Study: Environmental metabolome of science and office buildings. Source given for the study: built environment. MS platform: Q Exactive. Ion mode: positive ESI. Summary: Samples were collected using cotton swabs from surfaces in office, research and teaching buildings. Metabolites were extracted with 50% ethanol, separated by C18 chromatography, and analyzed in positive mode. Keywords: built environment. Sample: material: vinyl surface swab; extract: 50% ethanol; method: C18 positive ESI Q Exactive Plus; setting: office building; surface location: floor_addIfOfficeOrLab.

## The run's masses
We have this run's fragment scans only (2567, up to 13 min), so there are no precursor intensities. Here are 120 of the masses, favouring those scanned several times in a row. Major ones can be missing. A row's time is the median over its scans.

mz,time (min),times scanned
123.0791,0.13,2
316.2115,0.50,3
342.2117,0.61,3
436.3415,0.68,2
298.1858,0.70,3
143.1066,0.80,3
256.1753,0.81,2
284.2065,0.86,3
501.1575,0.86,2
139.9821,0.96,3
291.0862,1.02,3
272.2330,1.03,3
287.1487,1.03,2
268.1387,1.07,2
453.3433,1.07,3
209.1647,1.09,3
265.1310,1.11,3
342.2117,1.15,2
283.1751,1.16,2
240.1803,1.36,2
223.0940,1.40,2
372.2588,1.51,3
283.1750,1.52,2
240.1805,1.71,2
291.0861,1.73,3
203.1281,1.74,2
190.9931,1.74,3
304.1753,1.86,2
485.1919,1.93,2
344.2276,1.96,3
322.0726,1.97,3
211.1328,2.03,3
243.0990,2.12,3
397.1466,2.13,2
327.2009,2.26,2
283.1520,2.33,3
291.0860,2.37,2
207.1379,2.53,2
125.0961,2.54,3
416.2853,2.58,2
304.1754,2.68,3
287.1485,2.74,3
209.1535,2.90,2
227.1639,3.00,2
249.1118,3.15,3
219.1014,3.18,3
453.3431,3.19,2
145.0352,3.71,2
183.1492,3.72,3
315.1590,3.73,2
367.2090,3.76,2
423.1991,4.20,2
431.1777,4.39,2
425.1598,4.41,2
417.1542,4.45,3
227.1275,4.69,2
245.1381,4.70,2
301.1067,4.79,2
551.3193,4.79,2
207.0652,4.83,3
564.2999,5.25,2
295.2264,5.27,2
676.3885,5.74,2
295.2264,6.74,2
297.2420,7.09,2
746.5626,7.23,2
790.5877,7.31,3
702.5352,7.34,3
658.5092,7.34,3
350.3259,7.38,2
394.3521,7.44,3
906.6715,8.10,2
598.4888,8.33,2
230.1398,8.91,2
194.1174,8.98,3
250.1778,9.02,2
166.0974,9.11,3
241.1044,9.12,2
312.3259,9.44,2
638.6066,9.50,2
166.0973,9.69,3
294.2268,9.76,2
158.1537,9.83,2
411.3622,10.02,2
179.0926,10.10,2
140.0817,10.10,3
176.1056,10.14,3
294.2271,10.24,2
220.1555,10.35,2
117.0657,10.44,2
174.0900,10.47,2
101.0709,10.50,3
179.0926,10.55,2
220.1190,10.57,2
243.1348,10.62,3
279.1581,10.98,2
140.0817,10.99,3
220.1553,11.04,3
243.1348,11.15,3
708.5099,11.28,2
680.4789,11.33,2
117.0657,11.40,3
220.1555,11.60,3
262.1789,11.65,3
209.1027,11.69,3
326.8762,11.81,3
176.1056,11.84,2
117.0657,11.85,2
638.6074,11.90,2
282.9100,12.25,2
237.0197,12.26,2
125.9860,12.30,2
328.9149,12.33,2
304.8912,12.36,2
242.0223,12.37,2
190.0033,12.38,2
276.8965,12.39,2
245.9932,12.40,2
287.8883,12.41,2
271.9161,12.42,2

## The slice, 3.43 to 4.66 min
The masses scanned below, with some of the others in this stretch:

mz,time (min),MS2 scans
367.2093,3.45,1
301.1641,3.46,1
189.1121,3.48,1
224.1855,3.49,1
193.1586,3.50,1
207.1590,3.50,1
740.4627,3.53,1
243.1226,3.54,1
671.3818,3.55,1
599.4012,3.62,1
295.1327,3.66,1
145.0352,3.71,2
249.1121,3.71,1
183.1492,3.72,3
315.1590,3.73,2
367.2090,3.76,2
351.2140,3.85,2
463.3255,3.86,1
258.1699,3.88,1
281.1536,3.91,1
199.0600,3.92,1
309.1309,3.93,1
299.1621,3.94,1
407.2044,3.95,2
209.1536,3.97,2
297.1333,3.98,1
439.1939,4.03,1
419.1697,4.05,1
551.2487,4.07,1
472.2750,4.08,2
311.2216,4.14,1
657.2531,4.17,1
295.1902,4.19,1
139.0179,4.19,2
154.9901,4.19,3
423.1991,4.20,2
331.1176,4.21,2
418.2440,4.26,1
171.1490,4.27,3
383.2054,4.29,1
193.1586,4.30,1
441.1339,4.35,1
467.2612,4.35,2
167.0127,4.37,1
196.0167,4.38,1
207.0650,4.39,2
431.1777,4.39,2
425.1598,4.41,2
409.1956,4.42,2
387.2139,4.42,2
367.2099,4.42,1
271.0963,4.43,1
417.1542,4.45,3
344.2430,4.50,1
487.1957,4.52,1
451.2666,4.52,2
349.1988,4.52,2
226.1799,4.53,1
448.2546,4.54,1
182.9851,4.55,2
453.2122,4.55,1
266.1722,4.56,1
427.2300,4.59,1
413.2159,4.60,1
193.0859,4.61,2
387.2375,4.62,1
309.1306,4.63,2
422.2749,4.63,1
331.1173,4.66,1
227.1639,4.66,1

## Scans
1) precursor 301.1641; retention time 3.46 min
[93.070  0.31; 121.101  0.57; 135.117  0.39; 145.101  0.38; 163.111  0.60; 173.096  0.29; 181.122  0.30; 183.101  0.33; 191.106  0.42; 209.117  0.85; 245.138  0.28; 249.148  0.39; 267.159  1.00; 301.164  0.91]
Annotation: Ion formula C15H25O6+; adduct and structure open. Estimated probability 0.93.
Assigned peaks: m/z 93.070 C7H9+; m/z 121.101 C9H13+; m/z 135.117 C10H15+; m/z 145.101 C11H13+; m/z 163.111 C11H15O+; m/z 173.096 C12H13O+; m/z 181.122 C11H17O2+; m/z 183.101 C10H15O3+; m/z 191.106 C12H15O2+; m/z 209.117 C12H17O3+; m/z 245.138 C12H21O5+; m/z 301.164 C15H25O6+ precursor

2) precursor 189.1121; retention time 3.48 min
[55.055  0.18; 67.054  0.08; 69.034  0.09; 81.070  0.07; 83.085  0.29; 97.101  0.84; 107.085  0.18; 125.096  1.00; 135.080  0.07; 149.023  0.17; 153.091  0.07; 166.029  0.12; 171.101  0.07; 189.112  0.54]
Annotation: Level 2: Azelaic acid | C9H16O4 | [M+H]+ | O=C(O)CCCCCCCC(=O)O Shorthand FA 9:1;O2. (Lipids and lipid-like molecules > Fatty Acyls).
Assigned peaks: m/z 55.055 C4H7+; m/z 67.054 C5H7+; m/z 69.034 C4H5O+; m/z 81.070 C6H9+; m/z 83.085 C6H11+; m/z 97.101 C7H13+; m/z 107.085 C8H11+; m/z 125.096 C8H13O+; m/z 135.080 C9H11O+; m/z 153.091 C9H13O2+; m/z 171.101 C9H15O3+; m/z 189.112 C9H17O4+ precursor

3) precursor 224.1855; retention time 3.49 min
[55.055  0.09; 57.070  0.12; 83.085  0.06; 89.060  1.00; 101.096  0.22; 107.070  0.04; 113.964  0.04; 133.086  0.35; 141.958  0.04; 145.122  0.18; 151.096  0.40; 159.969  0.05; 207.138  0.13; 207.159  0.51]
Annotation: Triethylene glycol monobutyl ether, CCCCOCCOCCOCCO; C10H22O4, [M+NH4]+. No standard was run. Estimated probability 0.97. Likely class: Organooxygen compounds.
Candidates for C10H22O4 [M+NH4]+, with the chance of each: Triethylene glycol monobutyl ether, CCCCOCCOCCOCCO (0.97); other (0.03)
Assigned peaks: m/z 55.055 C4H7+; m/z 57.070 C4H9+ from *CCCC; m/z 83.085 C6H11+; m/z 89.060 C4H9O2+ from *CCOCCO; m/z 101.096 C6H13O+ from *CCOCCCC; m/z 145.122 C8H17O2+ from *CCOCCOCCCC; m/z 151.096 C6H15O4+ from *OCCOCCOCCO; m/z 207.159 C10H23O4+

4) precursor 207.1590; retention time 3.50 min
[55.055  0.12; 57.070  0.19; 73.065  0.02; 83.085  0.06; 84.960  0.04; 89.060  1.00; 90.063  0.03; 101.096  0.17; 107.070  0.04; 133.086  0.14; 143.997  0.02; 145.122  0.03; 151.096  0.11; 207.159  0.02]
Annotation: Comes out with scan 3, and the two masses fit one molecule, C10H22O4, as [M+NH4]+ there and [M+H]+ here. The ion is then C10H23O4+.
Assigned peaks: m/z 55.055 C4H7+; m/z 57.070 C4H9+; m/z 83.085 C6H11+; m/z 89.060 C4H9O2+; m/z 101.096 C6H13O+; m/z 133.086 C6H13O3+; m/z 151.096 C6H15O4+; m/z 207.159 C10H23O4+ precursor

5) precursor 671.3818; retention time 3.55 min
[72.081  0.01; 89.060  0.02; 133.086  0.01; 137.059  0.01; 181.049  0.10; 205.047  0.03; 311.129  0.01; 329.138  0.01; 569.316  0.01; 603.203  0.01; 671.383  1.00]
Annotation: Ion C29H60NaO15+, likely [M+Na]+ of C29H60O15; structure open. Estimated probability 0.76. Likely class: Organooxygen compounds. Another ion of the same compound would help confirm this.
Assigned peaks: m/z 89.060 C4H9O2+; m/z 133.086 C6H13O3+; m/z 137.059 C8H9O2+; m/z 181.049 C9H9O4+; m/z 329.138 C19H21O5+; m/z 569.316 C26H49O13+; m/z 671.383 C29H60NaO15+ precursor

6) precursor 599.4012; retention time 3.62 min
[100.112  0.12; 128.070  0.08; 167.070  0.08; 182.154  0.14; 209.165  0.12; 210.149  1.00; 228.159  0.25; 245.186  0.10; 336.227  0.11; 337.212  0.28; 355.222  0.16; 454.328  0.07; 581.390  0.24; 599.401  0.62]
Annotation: Ion C30H55N4O8+, likely [M+H]+ of C30H54N4O8; structure open. Estimated probability 0.96.
Candidates for C30H54N4O8 [M+H]+, with the chance of each: O=C(O)CCCCC(=O)NCCCCCCNC(=O)CCCCC(=O)NCCCCCCNC(=O)CCCCC(=O)O (in silico) (0.10); other (0.90)
Assigned peaks: m/z 100.112 C6H14N+; m/z 128.070 C6H10NO2+; m/z 167.070 C9H11O3+; m/z 182.154 C11H20NO+; m/z 209.165 C12H21N2O+; m/z 210.149 C12H20NO2+; m/z 228.159 C12H22NO3+; m/z 245.186 C12H25N2O3+; m/z 336.227 C18H30N3O3+; m/z 337.212 C18H29N2O4+; m/z 355.222 C18H31N2O5+; m/z 454.328 C24H44N3O5+; m/z 581.390 C30H53N4O7+; m/z 599.401 C30H55N4O8+ precursor

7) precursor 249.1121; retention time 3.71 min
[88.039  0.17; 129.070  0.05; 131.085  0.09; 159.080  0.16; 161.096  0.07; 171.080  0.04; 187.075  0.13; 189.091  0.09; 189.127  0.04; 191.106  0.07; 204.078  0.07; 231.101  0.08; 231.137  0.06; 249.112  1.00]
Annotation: Ion formula C14H17O4+; adduct and structure open. Estimated probability 1.00.
Assigned peaks: m/z 129.070 C10H9+; m/z 131.085 C10H11+; m/z 159.080 C11H11O+; m/z 161.096 C11H13O+; m/z 171.080 C12H11O+; m/z 187.075 C12H11O2+; m/z 189.091 C12H13O2+; m/z 191.106 C12H15O2+; m/z 204.078 C12H12O3+•; m/z 231.101 C14H15O3+; m/z 249.112 C14H17O4+ precursor

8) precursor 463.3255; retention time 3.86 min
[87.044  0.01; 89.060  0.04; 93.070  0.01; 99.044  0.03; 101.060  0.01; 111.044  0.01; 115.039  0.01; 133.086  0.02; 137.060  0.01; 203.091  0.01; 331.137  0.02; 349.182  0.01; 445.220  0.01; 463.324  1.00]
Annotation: Ion C23H44N4NaO4+, likely [M+Na]+ of C23H44N4O4; structure open. Another ion of the same compound would help confirm this. Estimated probability 0.88.
Assigned peaks: m/z 87.044 C4H7O2+; m/z 93.070 C7H9+; m/z 99.044 C5H7O2+; m/z 101.060 C5H9O2+; m/z 111.044 C6H7O2+; m/z 115.039 C5H7O3+; m/z 137.060 C8H9O2+; m/z 203.091 C8H12N4NaO+; m/z 463.324 C23H44N4NaO4+ precursor

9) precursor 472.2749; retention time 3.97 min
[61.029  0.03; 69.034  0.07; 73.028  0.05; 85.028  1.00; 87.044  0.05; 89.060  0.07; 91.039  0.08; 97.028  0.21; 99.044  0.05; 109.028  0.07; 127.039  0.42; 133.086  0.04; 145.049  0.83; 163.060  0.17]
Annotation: Ion C20H42NO11+, likely [M+NH4]+ of C20H38O11; structure open. Estimated probability 0.99. Likely class: Fatty Acyls.
Candidates for C20H38O11 [M+NH4]+, with the chance of each: CCCCCCCCOC1OC(CO)C(OC2OC(CO)C(O)C(O)C2O)C(O)C1O (0.18); other (0.82)
Assigned peaks: m/z 69.034 C4H5O+; m/z 73.028 C3H5O2+; m/z 85.028 C4H5O2+; m/z 87.044 C4H7O2+; m/z 89.060 C4H9O2+; m/z 91.039 C3H7O3+; m/z 97.028 C5H5O2+; m/z 99.044 C5H7O2+; m/z 109.028 C6H5O2+; m/z 127.039 C6H7O3+; m/z 133.086 C6H13O3+; m/z 145.049 C6H9O4+; m/z 163.060 C6H11O5+

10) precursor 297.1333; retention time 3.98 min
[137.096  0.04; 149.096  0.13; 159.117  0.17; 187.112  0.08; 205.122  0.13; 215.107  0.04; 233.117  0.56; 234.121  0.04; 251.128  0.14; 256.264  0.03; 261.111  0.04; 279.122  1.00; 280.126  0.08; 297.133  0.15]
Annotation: Ion C15H21O6+, likely [M+H]+ of C15H20O6; structure open. Estimated probability 0.94.
Assigned peaks: m/z 149.096 C10H13O+; m/z 159.117 C12H15+; m/z 187.112 C13H15O+; m/z 205.122 C13H17O2+; m/z 233.117 C14H17O3+; m/z 251.128 C14H19O4+; m/z 279.122 C15H19O5+; m/z 297.133 C15H21O6+ precursor

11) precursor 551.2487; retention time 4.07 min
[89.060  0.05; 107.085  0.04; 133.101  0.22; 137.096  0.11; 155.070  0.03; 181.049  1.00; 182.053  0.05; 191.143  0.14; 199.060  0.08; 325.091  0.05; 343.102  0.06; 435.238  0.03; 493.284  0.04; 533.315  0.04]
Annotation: Ion C28H39O11+, likely [M+H]+ of C28H38O11; structure open. Estimated probability 0.95. Likely class: Tannins.
Candidates for C28H38O11 [M+H]+, with the chance of each: COc1cc(C(=O)OCC2OC(OC(C)C=CC3C(C)=CC(=O)CC3(C)C)C(O)C(O)C2O)cc(OC)c1O (in silico) (0.22); other (0.78)
Assigned peaks: m/z 89.060 C4H9O2+; m/z 107.085 C8H11+; m/z 133.101 C10H13+; m/z 137.096 C9H13O+; m/z 181.049 C9H9O4+; m/z 191.143 C13H19O+; m/z 199.060 C9H11O5+; m/z 325.091 C15H17O8+; m/z 343.102 C15H19O9+

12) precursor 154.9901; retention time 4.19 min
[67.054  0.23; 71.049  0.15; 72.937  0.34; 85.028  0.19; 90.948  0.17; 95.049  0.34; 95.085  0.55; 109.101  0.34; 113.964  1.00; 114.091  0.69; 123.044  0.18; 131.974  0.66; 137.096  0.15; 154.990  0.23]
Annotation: Probably not a sample metabolite as such: iron adduct ion, FeC4H7N2O+. This scan alone may not settle the call. Estimated probability 0.93.

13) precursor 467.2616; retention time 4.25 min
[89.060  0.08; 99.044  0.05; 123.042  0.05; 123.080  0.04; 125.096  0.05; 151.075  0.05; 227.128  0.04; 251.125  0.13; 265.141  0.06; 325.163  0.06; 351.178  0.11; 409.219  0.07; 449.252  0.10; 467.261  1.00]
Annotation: Ion C23H40NaO8+, likely [M+Na]+ of C23H40O8; structure open. Estimated probability 0.78.
Assigned peaks: m/z 89.060 C4H9O2+; m/z 99.044 C5H7O2+; m/z 123.042 C5H8NaO2+; m/z 123.080 C8H11O+; m/z 125.096 C8H13O+; m/z 151.075 C9H11O2+; m/z 227.128 C12H19O4+; m/z 251.125 C12H20NaO4+; m/z 265.141 C13H22NaO4+; m/z 325.163 C15H26NaO6+; m/z 351.178 C17H28NaO6+; m/z 409.219 C20H34NaO7+; m/z 449.252 C23H38NaO7+; m/z 467.261 C23H40NaO8+ precursor

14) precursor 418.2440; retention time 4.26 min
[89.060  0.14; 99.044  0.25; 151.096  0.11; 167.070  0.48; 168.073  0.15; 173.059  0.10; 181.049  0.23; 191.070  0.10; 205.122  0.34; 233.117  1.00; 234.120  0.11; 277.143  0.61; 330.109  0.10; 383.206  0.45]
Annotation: Ion formula probably C20H36NO8+. This scan alone may not settle the call. Estimated probability 0.83.
Assigned peaks: m/z 89.060 C4H9O2+; m/z 99.044 C5H7O2+; m/z 151.096 C6H15O4+; m/z 167.070 C9H11O3+; m/z 173.059 C11H9O2+; m/z 181.049 C9H9O4+; m/z 191.070 C11H11O3+; m/z 205.122 C13H17O2+; m/z 383.206 C20H31O7+

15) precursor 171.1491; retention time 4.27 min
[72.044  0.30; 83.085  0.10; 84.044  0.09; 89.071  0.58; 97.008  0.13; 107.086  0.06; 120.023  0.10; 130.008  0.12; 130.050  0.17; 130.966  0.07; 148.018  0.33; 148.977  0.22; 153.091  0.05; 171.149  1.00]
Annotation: Tentatively 3-Cyclohexyl-1,1-dimethylurea, CN(C)C(=O)NC1CCCCC1 or a related isomer (C9H18N2O, [M+H]+).

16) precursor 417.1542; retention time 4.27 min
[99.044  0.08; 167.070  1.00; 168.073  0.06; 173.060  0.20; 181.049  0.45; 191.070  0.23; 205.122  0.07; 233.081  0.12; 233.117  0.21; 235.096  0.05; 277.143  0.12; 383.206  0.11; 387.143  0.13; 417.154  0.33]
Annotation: [M+H-H2O]+ of C22H26O9; best candidate, uncertain: Ciwujiatone, COc1cc(C(=O)C2COC(c3cc(OC)c(O)c(OC)c3)C2CO)cc(OC)c1O. Estimated probability 0.56. Likely class: Furanoid lignans.
Candidates for C22H26O9 [M+H-H2O]+, with the chance of each: Ciwujiatone, COc1cc(C(=O)C2COC(c3cc(OC)c(O)c(OC)c3)C2CO)cc(OC)c1O (0.56); COc1cc(C2OCC3C2COC3(O)c2cc(OC)c(O)c(OC)c2)cc(OC)c1O (in silico) (0.03); other (0.41)
Assigned peaks: m/z 99.044 C5H7O2+; m/z 167.070 C9H11O3+; m/z 173.060 C11H9O2+; m/z 181.049 C9H9O4+; m/z 191.070 C11H11O3+; m/z 205.122 C13H17O2+; m/z 233.081 C13H13O4+; m/z 233.117 C14H17O3+; m/z 235.096 C13H15O4+; m/z 277.143 C16H21O4+; m/z 387.143 C21H23O7+; m/z 417.154 C22H25O8+ precursor

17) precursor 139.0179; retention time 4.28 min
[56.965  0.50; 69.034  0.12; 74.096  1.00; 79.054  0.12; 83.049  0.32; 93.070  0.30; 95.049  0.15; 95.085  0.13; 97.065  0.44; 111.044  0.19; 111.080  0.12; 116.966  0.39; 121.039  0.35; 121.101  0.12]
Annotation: No formula scored well. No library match.

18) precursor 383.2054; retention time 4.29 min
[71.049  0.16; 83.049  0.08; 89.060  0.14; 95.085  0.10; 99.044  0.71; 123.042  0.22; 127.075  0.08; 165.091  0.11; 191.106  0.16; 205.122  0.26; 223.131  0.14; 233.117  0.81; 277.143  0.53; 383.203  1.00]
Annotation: Formula candidates: C20H31O7+, score 0.84. Under C20H31O7+: fragment formulas: 277.143 C16H21O4+, 233.117 C14H17O3+, 205.122 C13H17O2+, 191.106 C12H15O2+, 165.091 C10H13O2+, 127.075 C7H11O2+, 99.044 C5H7O2+, 95.085 C7H11+, 89.060 C4H9O2+, 83.049 C5H7O+, 71.049 C4H7O+. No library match.

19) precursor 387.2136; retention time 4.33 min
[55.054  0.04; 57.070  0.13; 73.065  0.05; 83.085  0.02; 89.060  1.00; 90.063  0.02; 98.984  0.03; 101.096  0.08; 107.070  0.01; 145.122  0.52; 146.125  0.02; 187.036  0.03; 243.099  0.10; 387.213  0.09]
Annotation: [M+H]+ of C16H35O8P; best candidate, uncertain: bis[2-(2-butoxyethoxy)ethyl] hydrogen phosphate, CCCCOCCOCCOP(=O)(O)OCCOCCOCCCC. Estimated probability 0.69. Likely class: Organic phosphoric acids and derivatives.
Candidates for C16H35O8P [M+H]+, with the chance of each: bis[2-(2-butoxyethoxy)ethyl] hydrogen phosphate, CCCCOCCOCCOP(=O)(O)OCCOCCOCCCC (0.69); other (0.31)
Assigned peaks: m/z 57.070 C4H9+; m/z 73.065 C4H9O+; m/z 89.060 C4H9O2+; m/z 101.096 C6H13O+; m/z 145.122 C8H17O2+; m/z 243.099 C8H20O6P+; m/z 387.213 C16H36O8P+ precursor

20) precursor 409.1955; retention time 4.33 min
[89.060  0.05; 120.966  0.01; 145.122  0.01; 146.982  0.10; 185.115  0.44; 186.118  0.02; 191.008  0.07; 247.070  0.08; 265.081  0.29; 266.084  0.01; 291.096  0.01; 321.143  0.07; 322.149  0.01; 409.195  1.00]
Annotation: Elutes with scan 19, and the two masses fit one molecule, C16H35O8P, as [M+H]+ there and [M+Na]+ here. [M+Na]+ of C16H35O8P; best candidate, uncertain: bis[2-(2-butoxyethoxy)ethyl] hydrogen phosphate, CCCCOCCOCCOP(=O)(O)OCCOCCOCCCC. Estimated probability 0.69. Likely class: Organic phosphoric acids and derivatives.
Candidates for C16H35O8P [M+Na]+, with the chance of each: bis[2-(2-butoxyethoxy)ethyl] hydrogen phosphate, CCCCOCCOCCOP(=O)(O)OCCOCCOCCCC (0.69); other (0.31)
Assigned peaks: m/z 89.060 C4H9O2+; m/z 146.982 C2H5NaO4P+; m/z 185.115 C8H18NaO3+; m/z 191.008 C4H9NaO5P+; m/z 247.070 C8H17NaO5P+; m/z 265.081 C8H19NaO6P+; m/z 321.143 C12H27NaO6P+; m/z 409.195 C16H35NaO8P+ precursor

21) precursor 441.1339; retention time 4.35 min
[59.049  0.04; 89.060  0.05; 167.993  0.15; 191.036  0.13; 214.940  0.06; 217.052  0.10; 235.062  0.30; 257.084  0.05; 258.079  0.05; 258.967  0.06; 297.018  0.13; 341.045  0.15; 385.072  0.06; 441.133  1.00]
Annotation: Precursor loses C4H8 to 385.072. Fragments with one fitting formula: 89.060 C4H9O2+, 59.049 C3H7O+. No formula scored well. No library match.

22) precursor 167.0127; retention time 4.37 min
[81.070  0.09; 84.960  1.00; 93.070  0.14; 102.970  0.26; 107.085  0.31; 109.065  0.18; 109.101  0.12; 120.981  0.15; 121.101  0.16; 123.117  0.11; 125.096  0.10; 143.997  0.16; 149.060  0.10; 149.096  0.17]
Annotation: Probably not a sample metabolite as such: calcium adduct ion, CaC5H7N2O2+. Estimated probability 0.54.

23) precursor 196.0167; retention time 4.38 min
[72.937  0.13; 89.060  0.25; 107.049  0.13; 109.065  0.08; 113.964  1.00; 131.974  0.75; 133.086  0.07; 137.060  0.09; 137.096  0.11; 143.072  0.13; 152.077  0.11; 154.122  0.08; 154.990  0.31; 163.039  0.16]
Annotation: Probably not a sample metabolite as such: iron adduct ion, FeC6H10N3O+. Estimated probability 0.73.

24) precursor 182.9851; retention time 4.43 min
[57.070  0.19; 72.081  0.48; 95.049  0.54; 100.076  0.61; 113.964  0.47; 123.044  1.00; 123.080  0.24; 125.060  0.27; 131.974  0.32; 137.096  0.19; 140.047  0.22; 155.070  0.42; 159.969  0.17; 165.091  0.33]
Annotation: Probably not a sample metabolite as such: iron adduct ion, FeC5H7N2O2+. This scan alone may not settle the call. Estimated probability 0.86.

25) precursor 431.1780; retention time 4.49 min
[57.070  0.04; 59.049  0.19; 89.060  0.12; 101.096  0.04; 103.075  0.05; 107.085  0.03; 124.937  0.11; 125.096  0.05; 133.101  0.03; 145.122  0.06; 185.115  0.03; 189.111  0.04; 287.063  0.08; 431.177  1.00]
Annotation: Elutes with scan 19, and together they fit one molecule, C16H35O8P, as [M+H]+ there and [M+2Na-H]+ here. Going by this scan only: Fragments with one fitting formula: 145.122 C8H17O2+, 133.101 C10H13+, 125.096 C8H13O+, 107.085 C8H11+, 103.075 C5H11O2+, 101.096 C6H13O+, 89.060 C4H9O2+, 59.049 C3H7O+, 57.070 C4H9+. No formula scored well. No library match.

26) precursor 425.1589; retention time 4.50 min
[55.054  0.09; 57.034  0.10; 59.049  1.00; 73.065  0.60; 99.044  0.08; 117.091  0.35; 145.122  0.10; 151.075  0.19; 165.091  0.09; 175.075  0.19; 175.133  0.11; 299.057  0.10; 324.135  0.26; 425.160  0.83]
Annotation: Level 4: C24H24O7 | [M+H]+.
Assigned peaks: m/z 55.054 C4H7+; m/z 57.034 C3H5O+; m/z 59.049 C3H7O+; m/z 73.065 C4H9O+; m/z 99.044 C5H7O2+; m/z 117.091 C6H13O2+; m/z 145.122 C8H17O2+; m/z 151.075 C9H11O2+; m/z 165.091 C10H13O2+; m/z 175.075 C11H11O2+; m/z 324.135 C20H20O4+•; m/z 425.160 C24H25O7+ precursor

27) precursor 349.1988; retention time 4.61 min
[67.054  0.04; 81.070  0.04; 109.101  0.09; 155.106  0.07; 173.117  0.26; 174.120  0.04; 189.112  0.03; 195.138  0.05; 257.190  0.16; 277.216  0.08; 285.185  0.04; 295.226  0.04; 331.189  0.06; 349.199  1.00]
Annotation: Ion formula probably C18H30NaO5+. Another ion of the same compound would help confirm this. Estimated probability 0.80.
Assigned peaks: m/z 67.054 C5H7+; m/z 81.070 C6H9+; m/z 109.101 C8H13+; m/z 155.106 C9H15O2+; m/z 173.117 C9H17O3+; m/z 189.112 C9H17O4+; m/z 195.138 C12H19O2+; m/z 257.190 C18H25O+; m/z 331.189 C18H28NaO4+; m/z 349.199 C18H30NaO5+ precursor

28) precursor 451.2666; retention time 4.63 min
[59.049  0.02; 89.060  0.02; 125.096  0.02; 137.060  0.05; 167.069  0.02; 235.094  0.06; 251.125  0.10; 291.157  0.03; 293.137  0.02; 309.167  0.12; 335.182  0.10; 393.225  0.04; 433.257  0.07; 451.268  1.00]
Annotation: Ion formula probably C23H40NaO7+. This scan alone may not settle the call. Estimated probability 0.74.
Assigned peaks: m/z 59.049 C3H7O+; m/z 89.060 C4H9O2+; m/z 125.096 C8H13O+; m/z 137.060 C8H9O2+; m/z 167.069 C9H11O3+; m/z 235.094 C11H16NaO4+; m/z 251.125 C12H20NaO4+; m/z 291.157 C15H24NaO4+; m/z 309.167 C15H26NaO5+; m/z 335.182 C17H28NaO5+; m/z 393.225 C20H34NaO6+; m/z 451.268 C23H40NaO7+ precursor

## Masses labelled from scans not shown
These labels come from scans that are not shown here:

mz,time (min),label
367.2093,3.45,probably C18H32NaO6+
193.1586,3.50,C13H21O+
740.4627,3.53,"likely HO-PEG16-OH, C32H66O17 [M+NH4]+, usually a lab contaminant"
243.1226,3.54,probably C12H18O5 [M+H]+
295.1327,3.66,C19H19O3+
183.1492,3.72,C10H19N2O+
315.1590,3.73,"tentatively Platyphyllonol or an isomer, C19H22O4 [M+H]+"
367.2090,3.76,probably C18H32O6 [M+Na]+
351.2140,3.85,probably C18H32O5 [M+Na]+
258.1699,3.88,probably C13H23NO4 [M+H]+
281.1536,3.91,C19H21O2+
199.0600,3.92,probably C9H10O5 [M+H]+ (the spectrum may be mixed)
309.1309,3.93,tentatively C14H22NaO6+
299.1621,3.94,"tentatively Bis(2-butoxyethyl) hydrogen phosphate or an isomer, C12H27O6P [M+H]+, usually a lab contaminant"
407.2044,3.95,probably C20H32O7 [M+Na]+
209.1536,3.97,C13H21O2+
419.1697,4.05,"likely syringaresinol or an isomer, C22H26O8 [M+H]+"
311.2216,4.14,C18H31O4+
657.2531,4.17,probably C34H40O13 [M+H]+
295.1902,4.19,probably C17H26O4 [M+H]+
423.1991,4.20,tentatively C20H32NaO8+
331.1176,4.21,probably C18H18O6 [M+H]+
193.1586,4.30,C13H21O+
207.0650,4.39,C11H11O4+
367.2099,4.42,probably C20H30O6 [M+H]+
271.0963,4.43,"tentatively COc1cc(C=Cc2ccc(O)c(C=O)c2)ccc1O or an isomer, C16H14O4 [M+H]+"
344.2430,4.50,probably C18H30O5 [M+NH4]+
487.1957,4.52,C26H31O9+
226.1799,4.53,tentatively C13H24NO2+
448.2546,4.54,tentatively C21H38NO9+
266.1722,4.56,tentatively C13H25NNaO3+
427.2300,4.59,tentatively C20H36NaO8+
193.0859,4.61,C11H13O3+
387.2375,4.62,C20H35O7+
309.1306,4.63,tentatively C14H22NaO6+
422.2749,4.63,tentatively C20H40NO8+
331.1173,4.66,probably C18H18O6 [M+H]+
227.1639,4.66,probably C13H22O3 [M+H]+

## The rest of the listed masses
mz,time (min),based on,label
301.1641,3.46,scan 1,C15H25O6+
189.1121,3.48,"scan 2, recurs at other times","putatively Azelaic acid, C9H16O4 [M+H]+ (perhaps background, or a peak's tail)"
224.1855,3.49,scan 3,"Triethylene glycol monobutyl ether, C10H22O4 [M+NH4]+, usually a lab contaminant"
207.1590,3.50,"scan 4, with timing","probably [M+H]+ of the molecule that gives 224.1855 (Triethylene glycol monobutyl ether), usually a lab contaminant"
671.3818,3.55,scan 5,probably C29H60O15 [M+Na]+
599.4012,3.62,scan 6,probably C30H54N4O8 [M+H]+
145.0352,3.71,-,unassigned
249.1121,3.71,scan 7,C14H17O4+
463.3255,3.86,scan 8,probably C23H44N4O4 [M+Na]+
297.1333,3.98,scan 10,probably C15H20O6 [M+H]+
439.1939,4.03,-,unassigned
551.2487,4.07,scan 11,probably C28H38O11 [M+H]+
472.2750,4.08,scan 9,probably C20H38O11 [M+NH4]+
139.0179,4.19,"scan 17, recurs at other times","unassigned (perhaps background, or a peak's tail)"
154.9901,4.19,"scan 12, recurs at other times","probably an iron adduct ion (perhaps background, or a peak's tail)"
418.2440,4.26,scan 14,tentatively C20H36NO8+
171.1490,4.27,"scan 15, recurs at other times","tentatively 3-Cyclohexyl-1,1-dimethylurea or an isomer, C9H18N2O [M+H]+ (perhaps background, or a peak's tail)"
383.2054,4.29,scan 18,unassigned
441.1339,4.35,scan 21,unassigned
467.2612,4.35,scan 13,probably C23H40O8 [M+Na]+
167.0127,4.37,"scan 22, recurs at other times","probably a calcium adduct ion (perhaps background, or a peak's tail)"
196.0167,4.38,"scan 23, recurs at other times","probably an iron adduct ion (perhaps background, or a peak's tail)"
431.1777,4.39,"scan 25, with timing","probably [M+2Na-H]+ of the molecule that gives 387.2139 (C16H35O8P), usually a lab contaminant"
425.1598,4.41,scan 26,probably C24H24O7 [M+H]+
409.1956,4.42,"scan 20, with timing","probably [M+Na]+ of the molecule that gives 387.2139 (C16H35O8P), usually a lab contaminant"
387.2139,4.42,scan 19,"tentatively bis[2-(2-butoxyethoxy)ethyl] hydrogen phosphate, C16H35O8P [M+H]+, usually a lab contaminant"
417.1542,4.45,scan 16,"tentatively Ciwujiatone, C22H26O9 [M+H-H2O]+"
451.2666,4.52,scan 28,tentatively C23H40NaO7+
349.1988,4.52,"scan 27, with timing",probably [M+Na]+ of the molecule that gives 344.2430 (C18H30O5)
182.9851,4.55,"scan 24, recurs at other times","probably an iron adduct ion (perhaps background, or a peak's tail)"
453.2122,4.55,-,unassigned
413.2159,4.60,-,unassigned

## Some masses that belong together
- At 3.49 min, 2 masses probably come from one molecule, Triethylene glycol monobutyl ether (C10H22O4), usually a lab contaminant: 224.1855 [M+NH4]+ and 207.1590 [M+H]+.
- At 4.42 min, 3 masses probably come from one molecule, tentatively bis[2-(2-butoxyethoxy)ethyl] hydrogen phosphate (C16H35O8P), usually a lab contaminant: 387.2139 [M+H]+, 409.1956 [M+Na]+ and 431.1777 [M+2Na-H]+.
- At 4.50 min, 2 masses probably come from one molecule, C18H30O5: 344.2430 [M+NH4]+ and 349.1988 [M+Na]+.